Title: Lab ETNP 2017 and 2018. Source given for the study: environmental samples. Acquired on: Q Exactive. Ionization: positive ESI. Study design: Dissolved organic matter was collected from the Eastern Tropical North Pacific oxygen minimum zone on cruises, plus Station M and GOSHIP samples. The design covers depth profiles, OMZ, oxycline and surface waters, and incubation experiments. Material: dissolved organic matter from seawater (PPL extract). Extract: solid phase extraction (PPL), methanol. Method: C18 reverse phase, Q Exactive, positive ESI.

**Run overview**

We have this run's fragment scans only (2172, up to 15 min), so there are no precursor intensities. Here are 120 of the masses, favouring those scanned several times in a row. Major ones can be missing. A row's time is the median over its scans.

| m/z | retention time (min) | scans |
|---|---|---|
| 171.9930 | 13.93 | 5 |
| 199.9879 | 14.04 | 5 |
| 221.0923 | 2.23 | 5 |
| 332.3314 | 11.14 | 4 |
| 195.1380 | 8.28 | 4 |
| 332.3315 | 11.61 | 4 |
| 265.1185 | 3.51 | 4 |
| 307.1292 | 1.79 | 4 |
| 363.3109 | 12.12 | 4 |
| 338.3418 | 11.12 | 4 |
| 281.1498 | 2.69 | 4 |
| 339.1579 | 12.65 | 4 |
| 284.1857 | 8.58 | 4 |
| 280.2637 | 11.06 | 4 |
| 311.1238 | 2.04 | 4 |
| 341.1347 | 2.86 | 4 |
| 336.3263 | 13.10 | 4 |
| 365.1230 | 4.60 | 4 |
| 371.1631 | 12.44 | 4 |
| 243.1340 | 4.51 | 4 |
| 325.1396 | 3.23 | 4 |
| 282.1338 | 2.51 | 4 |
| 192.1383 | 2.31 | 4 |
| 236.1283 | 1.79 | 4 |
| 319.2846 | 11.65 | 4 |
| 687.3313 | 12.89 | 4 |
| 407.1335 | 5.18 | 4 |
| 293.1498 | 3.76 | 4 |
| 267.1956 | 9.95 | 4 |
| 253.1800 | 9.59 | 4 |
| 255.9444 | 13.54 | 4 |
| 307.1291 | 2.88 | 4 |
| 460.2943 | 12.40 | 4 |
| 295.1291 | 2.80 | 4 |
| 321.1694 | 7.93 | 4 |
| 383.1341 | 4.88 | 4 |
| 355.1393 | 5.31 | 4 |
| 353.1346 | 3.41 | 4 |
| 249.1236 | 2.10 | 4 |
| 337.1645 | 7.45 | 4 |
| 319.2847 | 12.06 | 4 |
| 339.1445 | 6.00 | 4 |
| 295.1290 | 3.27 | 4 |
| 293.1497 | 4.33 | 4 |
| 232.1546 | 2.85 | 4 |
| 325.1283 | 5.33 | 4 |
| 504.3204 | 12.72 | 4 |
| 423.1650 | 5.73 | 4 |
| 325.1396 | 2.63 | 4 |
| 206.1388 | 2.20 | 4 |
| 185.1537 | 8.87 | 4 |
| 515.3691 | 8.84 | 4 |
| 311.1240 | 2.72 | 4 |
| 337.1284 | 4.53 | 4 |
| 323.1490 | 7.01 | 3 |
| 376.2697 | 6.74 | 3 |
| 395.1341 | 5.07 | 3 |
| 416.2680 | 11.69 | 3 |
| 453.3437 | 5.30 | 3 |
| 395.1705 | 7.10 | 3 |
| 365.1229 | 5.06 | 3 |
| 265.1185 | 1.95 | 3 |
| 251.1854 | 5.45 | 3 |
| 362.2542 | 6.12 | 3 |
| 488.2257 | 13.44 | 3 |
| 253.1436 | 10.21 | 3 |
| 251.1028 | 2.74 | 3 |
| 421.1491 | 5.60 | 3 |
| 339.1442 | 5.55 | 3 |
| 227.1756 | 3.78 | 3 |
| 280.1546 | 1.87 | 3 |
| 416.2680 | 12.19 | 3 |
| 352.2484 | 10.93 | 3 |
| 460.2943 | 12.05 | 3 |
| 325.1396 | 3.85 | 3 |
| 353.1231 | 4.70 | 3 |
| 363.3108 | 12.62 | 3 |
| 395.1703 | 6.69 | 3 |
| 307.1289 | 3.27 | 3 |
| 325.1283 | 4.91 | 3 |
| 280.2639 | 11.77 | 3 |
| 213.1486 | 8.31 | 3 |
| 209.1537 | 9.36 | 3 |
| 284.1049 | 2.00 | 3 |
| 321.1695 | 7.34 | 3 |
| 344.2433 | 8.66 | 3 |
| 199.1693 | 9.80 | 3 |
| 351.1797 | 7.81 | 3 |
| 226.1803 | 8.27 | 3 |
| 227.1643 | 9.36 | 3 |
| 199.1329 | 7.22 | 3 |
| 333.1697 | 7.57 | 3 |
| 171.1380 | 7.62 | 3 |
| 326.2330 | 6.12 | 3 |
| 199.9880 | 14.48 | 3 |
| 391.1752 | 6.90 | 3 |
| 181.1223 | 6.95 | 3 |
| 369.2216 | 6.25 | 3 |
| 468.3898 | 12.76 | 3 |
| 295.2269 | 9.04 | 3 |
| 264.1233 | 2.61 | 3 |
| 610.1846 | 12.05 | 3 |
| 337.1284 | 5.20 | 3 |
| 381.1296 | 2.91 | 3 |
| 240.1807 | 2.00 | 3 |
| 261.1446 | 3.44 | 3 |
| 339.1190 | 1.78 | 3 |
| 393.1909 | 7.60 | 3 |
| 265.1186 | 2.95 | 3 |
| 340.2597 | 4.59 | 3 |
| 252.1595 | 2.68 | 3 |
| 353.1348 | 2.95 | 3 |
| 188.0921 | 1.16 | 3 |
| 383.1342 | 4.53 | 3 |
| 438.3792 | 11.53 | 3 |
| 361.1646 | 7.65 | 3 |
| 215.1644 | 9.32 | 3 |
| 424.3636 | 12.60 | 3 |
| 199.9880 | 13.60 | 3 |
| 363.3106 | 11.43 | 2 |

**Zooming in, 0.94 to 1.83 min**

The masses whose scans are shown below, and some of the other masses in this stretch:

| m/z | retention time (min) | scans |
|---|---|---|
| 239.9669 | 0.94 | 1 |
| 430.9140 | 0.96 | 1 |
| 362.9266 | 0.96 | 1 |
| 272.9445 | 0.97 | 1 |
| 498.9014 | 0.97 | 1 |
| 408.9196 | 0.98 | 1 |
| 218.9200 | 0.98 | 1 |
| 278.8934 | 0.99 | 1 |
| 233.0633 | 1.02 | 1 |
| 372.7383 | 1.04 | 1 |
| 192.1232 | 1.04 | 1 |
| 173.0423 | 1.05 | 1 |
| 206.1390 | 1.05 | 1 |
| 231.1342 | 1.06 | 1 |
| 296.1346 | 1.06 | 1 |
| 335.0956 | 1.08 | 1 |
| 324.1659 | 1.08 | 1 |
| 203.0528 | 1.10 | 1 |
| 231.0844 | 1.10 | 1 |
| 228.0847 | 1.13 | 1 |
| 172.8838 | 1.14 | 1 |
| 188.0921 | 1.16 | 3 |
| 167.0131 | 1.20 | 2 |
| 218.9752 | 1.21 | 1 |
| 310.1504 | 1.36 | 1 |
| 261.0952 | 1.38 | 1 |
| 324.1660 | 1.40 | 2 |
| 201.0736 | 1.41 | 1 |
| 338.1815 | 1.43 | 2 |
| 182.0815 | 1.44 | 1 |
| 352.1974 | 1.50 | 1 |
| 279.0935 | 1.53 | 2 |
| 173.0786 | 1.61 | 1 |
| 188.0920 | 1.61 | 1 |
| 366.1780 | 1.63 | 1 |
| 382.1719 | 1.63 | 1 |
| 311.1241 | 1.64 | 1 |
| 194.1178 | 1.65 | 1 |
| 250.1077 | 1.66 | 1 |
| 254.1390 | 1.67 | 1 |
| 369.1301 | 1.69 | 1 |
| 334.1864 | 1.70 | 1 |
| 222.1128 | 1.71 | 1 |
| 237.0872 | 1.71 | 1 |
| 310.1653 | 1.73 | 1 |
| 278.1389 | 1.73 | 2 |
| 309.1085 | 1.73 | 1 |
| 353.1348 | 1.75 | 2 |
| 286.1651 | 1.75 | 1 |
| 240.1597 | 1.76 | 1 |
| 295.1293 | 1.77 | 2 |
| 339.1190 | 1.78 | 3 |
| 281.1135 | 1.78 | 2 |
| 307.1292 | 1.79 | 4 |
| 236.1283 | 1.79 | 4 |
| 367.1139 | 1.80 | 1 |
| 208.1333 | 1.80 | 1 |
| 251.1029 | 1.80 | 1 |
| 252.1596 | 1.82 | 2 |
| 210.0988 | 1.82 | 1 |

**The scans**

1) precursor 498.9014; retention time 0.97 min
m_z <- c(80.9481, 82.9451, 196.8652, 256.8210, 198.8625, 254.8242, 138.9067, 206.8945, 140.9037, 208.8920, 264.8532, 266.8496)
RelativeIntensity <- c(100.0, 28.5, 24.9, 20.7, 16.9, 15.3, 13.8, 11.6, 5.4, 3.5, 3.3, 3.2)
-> Reads as salt cluster ion. Confidence 0.80.

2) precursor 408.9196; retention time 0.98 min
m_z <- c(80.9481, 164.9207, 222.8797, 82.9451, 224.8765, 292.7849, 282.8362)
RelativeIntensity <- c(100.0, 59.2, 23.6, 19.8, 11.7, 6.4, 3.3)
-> Reads as inorganic or metal-containing ion. Confidence 0.80.

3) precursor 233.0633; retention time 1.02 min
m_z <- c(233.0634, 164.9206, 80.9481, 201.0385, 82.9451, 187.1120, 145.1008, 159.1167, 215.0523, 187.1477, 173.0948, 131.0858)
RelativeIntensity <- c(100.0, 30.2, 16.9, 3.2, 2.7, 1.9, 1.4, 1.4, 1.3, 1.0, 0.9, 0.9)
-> Best ion formula, uncertain: C7H14NaO7+. This scan alone may not settle the call.

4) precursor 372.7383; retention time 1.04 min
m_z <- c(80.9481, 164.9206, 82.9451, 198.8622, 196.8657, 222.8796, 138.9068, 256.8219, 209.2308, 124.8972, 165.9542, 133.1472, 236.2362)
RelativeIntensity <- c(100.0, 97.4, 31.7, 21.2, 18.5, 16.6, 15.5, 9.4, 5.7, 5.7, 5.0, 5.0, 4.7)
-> Reads as inorganic or metal-containing ion. Confidence 0.80.

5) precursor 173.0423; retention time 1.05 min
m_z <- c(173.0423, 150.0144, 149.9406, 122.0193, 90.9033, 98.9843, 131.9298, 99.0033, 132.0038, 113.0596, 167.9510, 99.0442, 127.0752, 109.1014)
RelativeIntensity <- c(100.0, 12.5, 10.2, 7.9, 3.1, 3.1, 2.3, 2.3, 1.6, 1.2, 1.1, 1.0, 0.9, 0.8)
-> No formula scored well. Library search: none.

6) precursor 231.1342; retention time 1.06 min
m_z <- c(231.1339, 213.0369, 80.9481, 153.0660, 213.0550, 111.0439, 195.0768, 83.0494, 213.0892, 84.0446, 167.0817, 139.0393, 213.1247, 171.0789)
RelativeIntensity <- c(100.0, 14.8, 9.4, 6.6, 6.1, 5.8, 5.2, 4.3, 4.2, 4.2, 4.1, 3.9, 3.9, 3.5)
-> Neutral losses: H2O to 213.1247. Fragments with one fitting formula: 111.0439 C6H7O2+, 84.0446 C4H6NO+, 83.0494 C5H7O+. Often a marker: 84.0446 (glutamate or glutamine fragment); isomers are possible. No formula scored well. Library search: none.

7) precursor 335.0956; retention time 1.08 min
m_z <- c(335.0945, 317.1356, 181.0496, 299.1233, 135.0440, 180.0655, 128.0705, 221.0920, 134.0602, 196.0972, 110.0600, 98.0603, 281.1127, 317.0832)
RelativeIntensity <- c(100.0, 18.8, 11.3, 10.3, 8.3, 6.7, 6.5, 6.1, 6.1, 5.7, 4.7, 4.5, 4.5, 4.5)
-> Probably not a sample metabolite as such: calcium adduct ion, CaC11H23N2O5S+. Confidence 0.50.

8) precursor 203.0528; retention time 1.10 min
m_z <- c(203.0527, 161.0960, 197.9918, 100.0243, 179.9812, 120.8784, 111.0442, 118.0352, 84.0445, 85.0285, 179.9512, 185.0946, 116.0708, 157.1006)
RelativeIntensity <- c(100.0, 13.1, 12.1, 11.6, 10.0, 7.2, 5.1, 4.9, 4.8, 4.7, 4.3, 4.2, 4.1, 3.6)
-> Best ion formula, uncertain: C6H12NaO6+. This scan alone may not settle the call.

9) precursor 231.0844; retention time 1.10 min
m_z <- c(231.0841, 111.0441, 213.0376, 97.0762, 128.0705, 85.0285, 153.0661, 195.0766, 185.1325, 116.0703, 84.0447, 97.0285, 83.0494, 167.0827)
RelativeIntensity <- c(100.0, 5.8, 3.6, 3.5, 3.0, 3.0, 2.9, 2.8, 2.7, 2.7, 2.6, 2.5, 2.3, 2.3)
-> Fragments with one fitting formula: 153.0661 C7H9N2O2+, 128.0705 C6H10NO2+, 111.0441 C6H7O2+, 97.0762 C5H9N2+, 97.0285 C5H5O2+, 85.0285 C4H5O2+, 84.0447 C4H6NO+. Often a marker: 84.0447 (glutamate or glutamine fragment); isomers are possible. No formula scored well. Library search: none.

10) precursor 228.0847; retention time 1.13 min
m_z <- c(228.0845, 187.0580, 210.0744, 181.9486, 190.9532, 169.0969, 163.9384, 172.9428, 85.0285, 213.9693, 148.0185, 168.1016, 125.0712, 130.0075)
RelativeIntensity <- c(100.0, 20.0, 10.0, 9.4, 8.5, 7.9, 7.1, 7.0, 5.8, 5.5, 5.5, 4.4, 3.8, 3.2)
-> Best ion formula, uncertain: C8H15NNaO5+. This ion alone may not settle the call.

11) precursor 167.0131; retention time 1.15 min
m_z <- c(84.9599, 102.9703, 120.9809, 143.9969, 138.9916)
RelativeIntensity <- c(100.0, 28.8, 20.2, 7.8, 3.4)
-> Reads as inorganic or metal-containing ion. Confidence 0.80.

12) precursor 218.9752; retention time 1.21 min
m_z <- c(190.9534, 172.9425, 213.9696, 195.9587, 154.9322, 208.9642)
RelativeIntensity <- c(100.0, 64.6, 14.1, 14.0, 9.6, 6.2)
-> Reads as inorganic or metal-containing ion. Confidence 0.80.

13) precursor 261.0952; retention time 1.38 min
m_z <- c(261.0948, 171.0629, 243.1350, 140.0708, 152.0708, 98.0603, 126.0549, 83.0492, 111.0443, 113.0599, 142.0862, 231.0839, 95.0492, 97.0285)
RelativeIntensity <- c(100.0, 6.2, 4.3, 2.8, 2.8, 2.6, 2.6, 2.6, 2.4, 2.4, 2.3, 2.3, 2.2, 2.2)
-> Neutral losses: CH2O to 231.0839. Fragments with one fitting formula: 152.0708 C8H10NO2+, 142.0862 C7H12NO2+, 140.0708 C7H10NO2+, 126.0549 C6H8NO2+, 113.0599 C6H9O2+, 111.0443 C6H7O2+, 98.0603 C5H8NO+, 97.0285 C5H5O2+, 95.0492 C6H7O+, 83.0492 C5H7O+. No formula scored well. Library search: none.

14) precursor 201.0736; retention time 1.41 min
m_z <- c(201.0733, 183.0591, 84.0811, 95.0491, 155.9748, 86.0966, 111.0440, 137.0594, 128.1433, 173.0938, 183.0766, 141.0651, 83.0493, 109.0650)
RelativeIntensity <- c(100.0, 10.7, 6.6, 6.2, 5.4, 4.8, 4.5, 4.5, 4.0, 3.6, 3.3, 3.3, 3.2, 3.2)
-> No formula scored well. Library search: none.

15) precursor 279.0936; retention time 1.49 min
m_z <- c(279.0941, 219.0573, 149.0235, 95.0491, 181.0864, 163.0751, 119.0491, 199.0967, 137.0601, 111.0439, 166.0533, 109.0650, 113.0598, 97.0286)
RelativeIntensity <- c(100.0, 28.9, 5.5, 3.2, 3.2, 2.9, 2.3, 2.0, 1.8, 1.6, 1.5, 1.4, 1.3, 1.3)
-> Best ion formula, uncertain: C18H16OP+.

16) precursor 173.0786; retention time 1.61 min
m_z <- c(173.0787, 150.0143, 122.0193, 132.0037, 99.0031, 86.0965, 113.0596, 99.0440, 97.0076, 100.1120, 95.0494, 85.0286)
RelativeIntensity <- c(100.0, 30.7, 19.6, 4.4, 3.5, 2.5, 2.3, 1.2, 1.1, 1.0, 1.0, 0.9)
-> Best ion formula, uncertain: C6H14NaO4+.

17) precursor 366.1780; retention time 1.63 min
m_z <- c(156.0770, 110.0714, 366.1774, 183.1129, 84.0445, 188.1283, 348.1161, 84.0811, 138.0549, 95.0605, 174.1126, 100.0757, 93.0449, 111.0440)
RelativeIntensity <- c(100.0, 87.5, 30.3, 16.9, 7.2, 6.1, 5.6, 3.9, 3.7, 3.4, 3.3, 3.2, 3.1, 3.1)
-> Best ion formula, uncertain: C16H24N5O5+. Confidence 0.85.
Assigned peaks: 84.0445 C4H6NO+; 110.0714 C5H8N3+; 156.0770 C6H10N3O2+; 183.1129 C9H15N2O2+; 188.1283 C9H18NO3+; 366.1774 C16H24N5O5+ precursor

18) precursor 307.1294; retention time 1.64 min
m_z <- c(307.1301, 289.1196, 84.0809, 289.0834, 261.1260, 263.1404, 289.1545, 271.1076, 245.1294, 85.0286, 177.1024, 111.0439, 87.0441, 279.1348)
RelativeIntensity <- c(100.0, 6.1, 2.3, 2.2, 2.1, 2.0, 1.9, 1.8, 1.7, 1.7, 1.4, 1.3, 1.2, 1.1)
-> Best ion formula, uncertain: C15H19N2O5+. Confidence 0.84.
Assigned peaks: 84.0809 C5H10N+; 85.0286 C4H5O2+; 87.0441 C4H7O2+; 111.0439 C6H7O2+; 177.1024 C10H13N2O+; 245.1294 C14H17N2O2+ (loss of CH2O3); 271.1076 C15H15N2O3+ (loss of 2 H2O); 279.1348 C14H19N2O4+ (loss of CO); 307.1301 C15H19N2O5+ precursor

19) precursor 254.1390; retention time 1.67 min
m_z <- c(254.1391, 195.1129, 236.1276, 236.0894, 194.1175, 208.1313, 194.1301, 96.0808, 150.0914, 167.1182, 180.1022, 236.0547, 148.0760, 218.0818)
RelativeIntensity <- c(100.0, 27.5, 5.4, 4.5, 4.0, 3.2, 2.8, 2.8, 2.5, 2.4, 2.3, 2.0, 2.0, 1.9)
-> The ion is C13H20NO4+. This ion alone may not settle the call.

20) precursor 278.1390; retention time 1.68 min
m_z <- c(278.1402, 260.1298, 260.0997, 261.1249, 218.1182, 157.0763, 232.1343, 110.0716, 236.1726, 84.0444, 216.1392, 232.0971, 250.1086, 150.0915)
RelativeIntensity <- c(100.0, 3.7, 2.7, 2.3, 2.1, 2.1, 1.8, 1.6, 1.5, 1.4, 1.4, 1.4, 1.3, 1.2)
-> Ion C15H20NO4+, likely [M+H]+ of C15H19NO4; structure open. Confidence 0.78.
Assigned peaks: 84.0444 C4H6NO+; 150.0915 C9H12NO+; 216.1392 C14H18NO+ (loss of CH2O3); 218.1182 C13H16NO2+ (loss of C2H4O2); 232.0971 C13H14NO3+ (loss of C2H6O); 232.1343 C14H18NO2+ (loss of CH2O2); 250.1086 C13H16NO4+ (loss of C2H4); 278.1402 C15H20NO4+ precursor

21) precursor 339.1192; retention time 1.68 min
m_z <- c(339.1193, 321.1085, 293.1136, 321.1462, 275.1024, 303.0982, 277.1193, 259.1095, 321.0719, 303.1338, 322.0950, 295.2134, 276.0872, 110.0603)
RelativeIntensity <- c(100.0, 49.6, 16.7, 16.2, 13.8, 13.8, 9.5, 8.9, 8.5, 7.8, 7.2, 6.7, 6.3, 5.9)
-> Ion C15H19N2O7+, likely [M+H]+ of C15H18N2O7; structure open. Confidence 0.84.
Assigned peaks: 110.0603 C6H8NO+; 275.1024 C14H15N2O4+ (loss of CH2O2 + H2O); 276.0872 C14H14NO5+ (loss of CH5NO2); 277.1193 C14H17N2O4+ (loss of CH2O3); 293.1136 C14H17N2O5+ (loss of CH2O2); 303.0982 C15H15N2O5+ (loss of 2 H2O); 321.1085 C15H17N2O6+ (loss of H2O); 339.1193 C15H19N2O7+ precursor

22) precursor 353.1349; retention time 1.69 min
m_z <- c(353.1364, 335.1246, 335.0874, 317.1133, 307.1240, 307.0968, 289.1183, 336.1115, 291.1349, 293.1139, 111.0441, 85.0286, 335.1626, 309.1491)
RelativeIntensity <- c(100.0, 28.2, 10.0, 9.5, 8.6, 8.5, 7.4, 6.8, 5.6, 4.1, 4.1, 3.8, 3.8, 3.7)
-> Best ion formula, uncertain: C16H21N2O7+. Confidence 0.87.
Assigned peaks: 85.0286 C4H5O2+; 111.0441 C6H7O2+; 289.1183 C15H17N2O4+ (loss of CH2O2 + H2O); 291.1349 C15H19N2O4+ (loss of CH2O3); 293.1139 C14H17N2O5+ (loss of C2H4O2); 317.1133 C16H17N2O5+ (loss of 2 H2O); 335.1246 C16H19N2O6+ (loss of H2O); 353.1364 C16H21N2O7+ precursor

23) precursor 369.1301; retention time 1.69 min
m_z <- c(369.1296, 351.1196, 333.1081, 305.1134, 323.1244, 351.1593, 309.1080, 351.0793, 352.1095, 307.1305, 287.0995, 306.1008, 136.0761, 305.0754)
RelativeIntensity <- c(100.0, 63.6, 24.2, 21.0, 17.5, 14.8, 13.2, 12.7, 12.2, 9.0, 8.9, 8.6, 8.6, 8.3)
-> The ion is C16H21N2O8+. This scan alone may not settle the call. Confidence 0.90.
Assigned peaks: 136.0761 C8H10NO+; 287.0995 C12H17NO7+•; 305.1134 C15H17N2O5+ (loss of CH2O2 + H2O); 309.1080 C14H17N2O6+ (loss of C2H4O2); 323.1244 C15H19N2O6+ (loss of CH2O2); 333.1081 C16H17N2O6+ (loss of 2 H2O); 351.1196 C16H19N2O7+ (loss of H2O); 369.1296 C16H21N2O8+ precursor

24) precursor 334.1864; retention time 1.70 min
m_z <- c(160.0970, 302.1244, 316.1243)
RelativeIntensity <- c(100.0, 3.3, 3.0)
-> Best ion formula, uncertain: C15H28NO7+. This ion alone may not settle the call. Confidence 0.78.
Assigned peaks: 160.0970 C7H14NO3+

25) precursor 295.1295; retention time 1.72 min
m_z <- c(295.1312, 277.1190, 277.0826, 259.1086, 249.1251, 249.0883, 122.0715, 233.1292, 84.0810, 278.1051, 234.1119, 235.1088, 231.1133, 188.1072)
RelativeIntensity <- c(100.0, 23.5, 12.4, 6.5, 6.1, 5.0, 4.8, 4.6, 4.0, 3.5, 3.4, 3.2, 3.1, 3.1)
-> Neutral losses: H2O to 277.1190, 2 H2O to 259.1086, CH2O2 to 249.1251, C2H6O to 249.0883. Fragments with one fitting formula: 122.0715 C6H8N3+, 84.0810 C5H10N+. Often a marker: 84.0810 (lysine or pipecolate immonium); isomers are possible. No formula scored well. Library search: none.

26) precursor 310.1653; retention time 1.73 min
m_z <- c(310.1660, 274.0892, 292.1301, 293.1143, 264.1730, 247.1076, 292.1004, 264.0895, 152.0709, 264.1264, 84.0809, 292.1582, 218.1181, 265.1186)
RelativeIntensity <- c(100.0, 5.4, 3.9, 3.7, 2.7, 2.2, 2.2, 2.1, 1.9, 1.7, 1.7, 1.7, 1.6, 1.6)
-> Best ion formula, uncertain: C16H24NO5+. This scan alone may not settle the call.

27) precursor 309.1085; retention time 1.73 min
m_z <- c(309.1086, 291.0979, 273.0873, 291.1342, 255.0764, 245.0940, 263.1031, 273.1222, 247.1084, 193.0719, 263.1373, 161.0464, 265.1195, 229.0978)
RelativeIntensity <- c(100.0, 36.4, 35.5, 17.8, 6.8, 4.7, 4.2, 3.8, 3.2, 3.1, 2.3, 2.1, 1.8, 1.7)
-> Ion C14H17N2O6+, likely [M+H]+ of C14H16N2O6; structure open. Confidence 0.87.
Assigned peaks: 229.0978 C13H13N2O2+ (loss of CH4O4); 247.1084 C13H15N2O3+ (loss of CH2O3); 255.0764 C14H11N2O3+ (loss of 3 H2O); 263.1031 C13H15N2O4+ (loss of CH2O2); 265.1195 C13H17N2O4+ (loss of CO2); 273.0873 C14H13N2O4+ (loss of 2 H2O); 291.0979 C14H15N2O5+ (loss of H2O); 309.1086 C14H17N2O6+ precursor

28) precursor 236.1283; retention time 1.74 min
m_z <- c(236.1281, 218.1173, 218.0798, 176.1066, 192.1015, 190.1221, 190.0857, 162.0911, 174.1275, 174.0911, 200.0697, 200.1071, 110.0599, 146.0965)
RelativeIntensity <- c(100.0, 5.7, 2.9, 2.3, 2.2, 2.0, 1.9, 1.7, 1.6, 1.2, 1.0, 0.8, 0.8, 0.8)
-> Ion C13H18NO3+, likely [M+H]+ of C13H17NO3; structure open. Confidence 0.70.
Assigned peaks: 110.0599 C6H8NO+; 146.0965 C10H12N+ (loss of C3H6O3); 162.0911 C10H12NO+ (loss of C3H6O2); 174.0911 C11H12NO+ (loss of C2H6O2); 174.1275 C12H16N+ (loss of CH2O3); 176.1066 C11H14NO+ (loss of C2H4O2); 190.0857 C11H12NO2+ (loss of C2H6O); 190.1221 C12H16NO+ (loss of CH2O2); 192.1015 C11H14NO2+ (loss of C2H4O); 200.1071 C13H14NO+ (loss of 2 H2O); 218.1173 C13H16NO2+ (loss of H2O); 236.1281 C13H18NO3+ precursor
Candidates for C13H17NO3 [M+H]+, with the chance of each: Virosine B, O=C1C=C2CC3C(O)CC2(O1)C1CCCCN31, p=0.16; O=C1C=C2CC(O)C3CC2(O1)C1CCCCN31, p=0.04; O=C1C=C2C(O)CC3CC2(O1)C1CCCCN31, p=0.03; none of these, p=0.77

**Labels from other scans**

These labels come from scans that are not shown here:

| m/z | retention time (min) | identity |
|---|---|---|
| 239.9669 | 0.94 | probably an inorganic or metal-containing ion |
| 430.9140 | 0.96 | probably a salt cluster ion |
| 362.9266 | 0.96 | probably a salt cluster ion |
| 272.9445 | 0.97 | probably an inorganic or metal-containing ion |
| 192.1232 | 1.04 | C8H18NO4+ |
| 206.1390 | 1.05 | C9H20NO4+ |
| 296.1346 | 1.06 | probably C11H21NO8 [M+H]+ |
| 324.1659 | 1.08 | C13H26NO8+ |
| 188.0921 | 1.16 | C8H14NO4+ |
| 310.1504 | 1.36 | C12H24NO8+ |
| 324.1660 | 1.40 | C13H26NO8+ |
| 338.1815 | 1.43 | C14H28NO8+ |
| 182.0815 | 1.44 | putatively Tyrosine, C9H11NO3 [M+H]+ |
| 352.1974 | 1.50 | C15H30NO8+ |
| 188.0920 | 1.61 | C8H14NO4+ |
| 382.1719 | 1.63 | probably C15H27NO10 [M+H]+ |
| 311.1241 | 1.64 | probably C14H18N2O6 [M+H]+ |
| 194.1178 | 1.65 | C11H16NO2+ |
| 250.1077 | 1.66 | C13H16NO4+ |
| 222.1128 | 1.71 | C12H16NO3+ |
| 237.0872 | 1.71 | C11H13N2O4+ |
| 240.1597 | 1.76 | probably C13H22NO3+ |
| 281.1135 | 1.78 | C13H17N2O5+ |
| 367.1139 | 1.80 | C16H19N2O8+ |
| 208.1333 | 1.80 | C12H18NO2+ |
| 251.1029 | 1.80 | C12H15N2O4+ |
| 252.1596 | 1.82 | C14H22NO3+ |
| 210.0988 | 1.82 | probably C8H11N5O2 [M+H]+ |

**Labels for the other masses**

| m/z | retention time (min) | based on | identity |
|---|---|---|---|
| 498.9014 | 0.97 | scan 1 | probably a salt cluster ion |
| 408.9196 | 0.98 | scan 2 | probably an inorganic or metal-containing ion |
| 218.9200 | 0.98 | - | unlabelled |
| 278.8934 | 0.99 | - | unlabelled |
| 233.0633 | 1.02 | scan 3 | tentatively C7H14NaO7+ |
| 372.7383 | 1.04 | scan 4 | probably an inorganic or metal-containing ion |
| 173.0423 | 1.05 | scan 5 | unlabelled |
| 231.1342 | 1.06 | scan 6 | unlabelled |
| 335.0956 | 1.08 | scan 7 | probably a calcium adduct ion |
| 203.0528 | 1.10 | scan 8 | tentatively C6H12NaO6+ |
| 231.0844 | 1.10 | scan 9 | unlabelled |
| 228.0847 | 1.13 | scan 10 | tentatively C8H15NNaO5+ |
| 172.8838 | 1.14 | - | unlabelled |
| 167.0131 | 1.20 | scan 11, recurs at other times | probably an inorganic or metal-containing ion (perhaps background, or a peak's tail) |
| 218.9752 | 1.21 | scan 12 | probably an inorganic or metal-containing ion |
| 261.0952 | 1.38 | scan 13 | unlabelled |
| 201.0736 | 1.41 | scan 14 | unlabelled |
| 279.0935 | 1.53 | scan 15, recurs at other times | tentatively C18H16OP+ (perhaps background, or a peak's tail) |
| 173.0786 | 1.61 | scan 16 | tentatively C6H14NaO4+ |
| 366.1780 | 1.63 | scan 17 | tentatively C16H24N5O5+ |
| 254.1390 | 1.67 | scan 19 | probably C13H20NO4+ |
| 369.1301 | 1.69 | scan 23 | probably C16H21N2O8+ |
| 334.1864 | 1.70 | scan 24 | tentatively C15H28NO7+ |
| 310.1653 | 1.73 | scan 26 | tentatively C16H24NO5+ |
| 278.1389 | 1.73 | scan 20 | probably C15H19NO4 [M+H]+ |
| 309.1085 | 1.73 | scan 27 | probably C14H16N2O6 [M+H]+ |
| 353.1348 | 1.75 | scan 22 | tentatively C16H21N2O7+ |
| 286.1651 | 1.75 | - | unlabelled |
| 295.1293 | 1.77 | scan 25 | unlabelled |
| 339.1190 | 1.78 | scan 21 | probably C15H18N2O7 [M+H]+ |
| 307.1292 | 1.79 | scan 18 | tentatively C15H19N2O5+ |
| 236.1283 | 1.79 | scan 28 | probably C13H17NO3 [M+H]+ |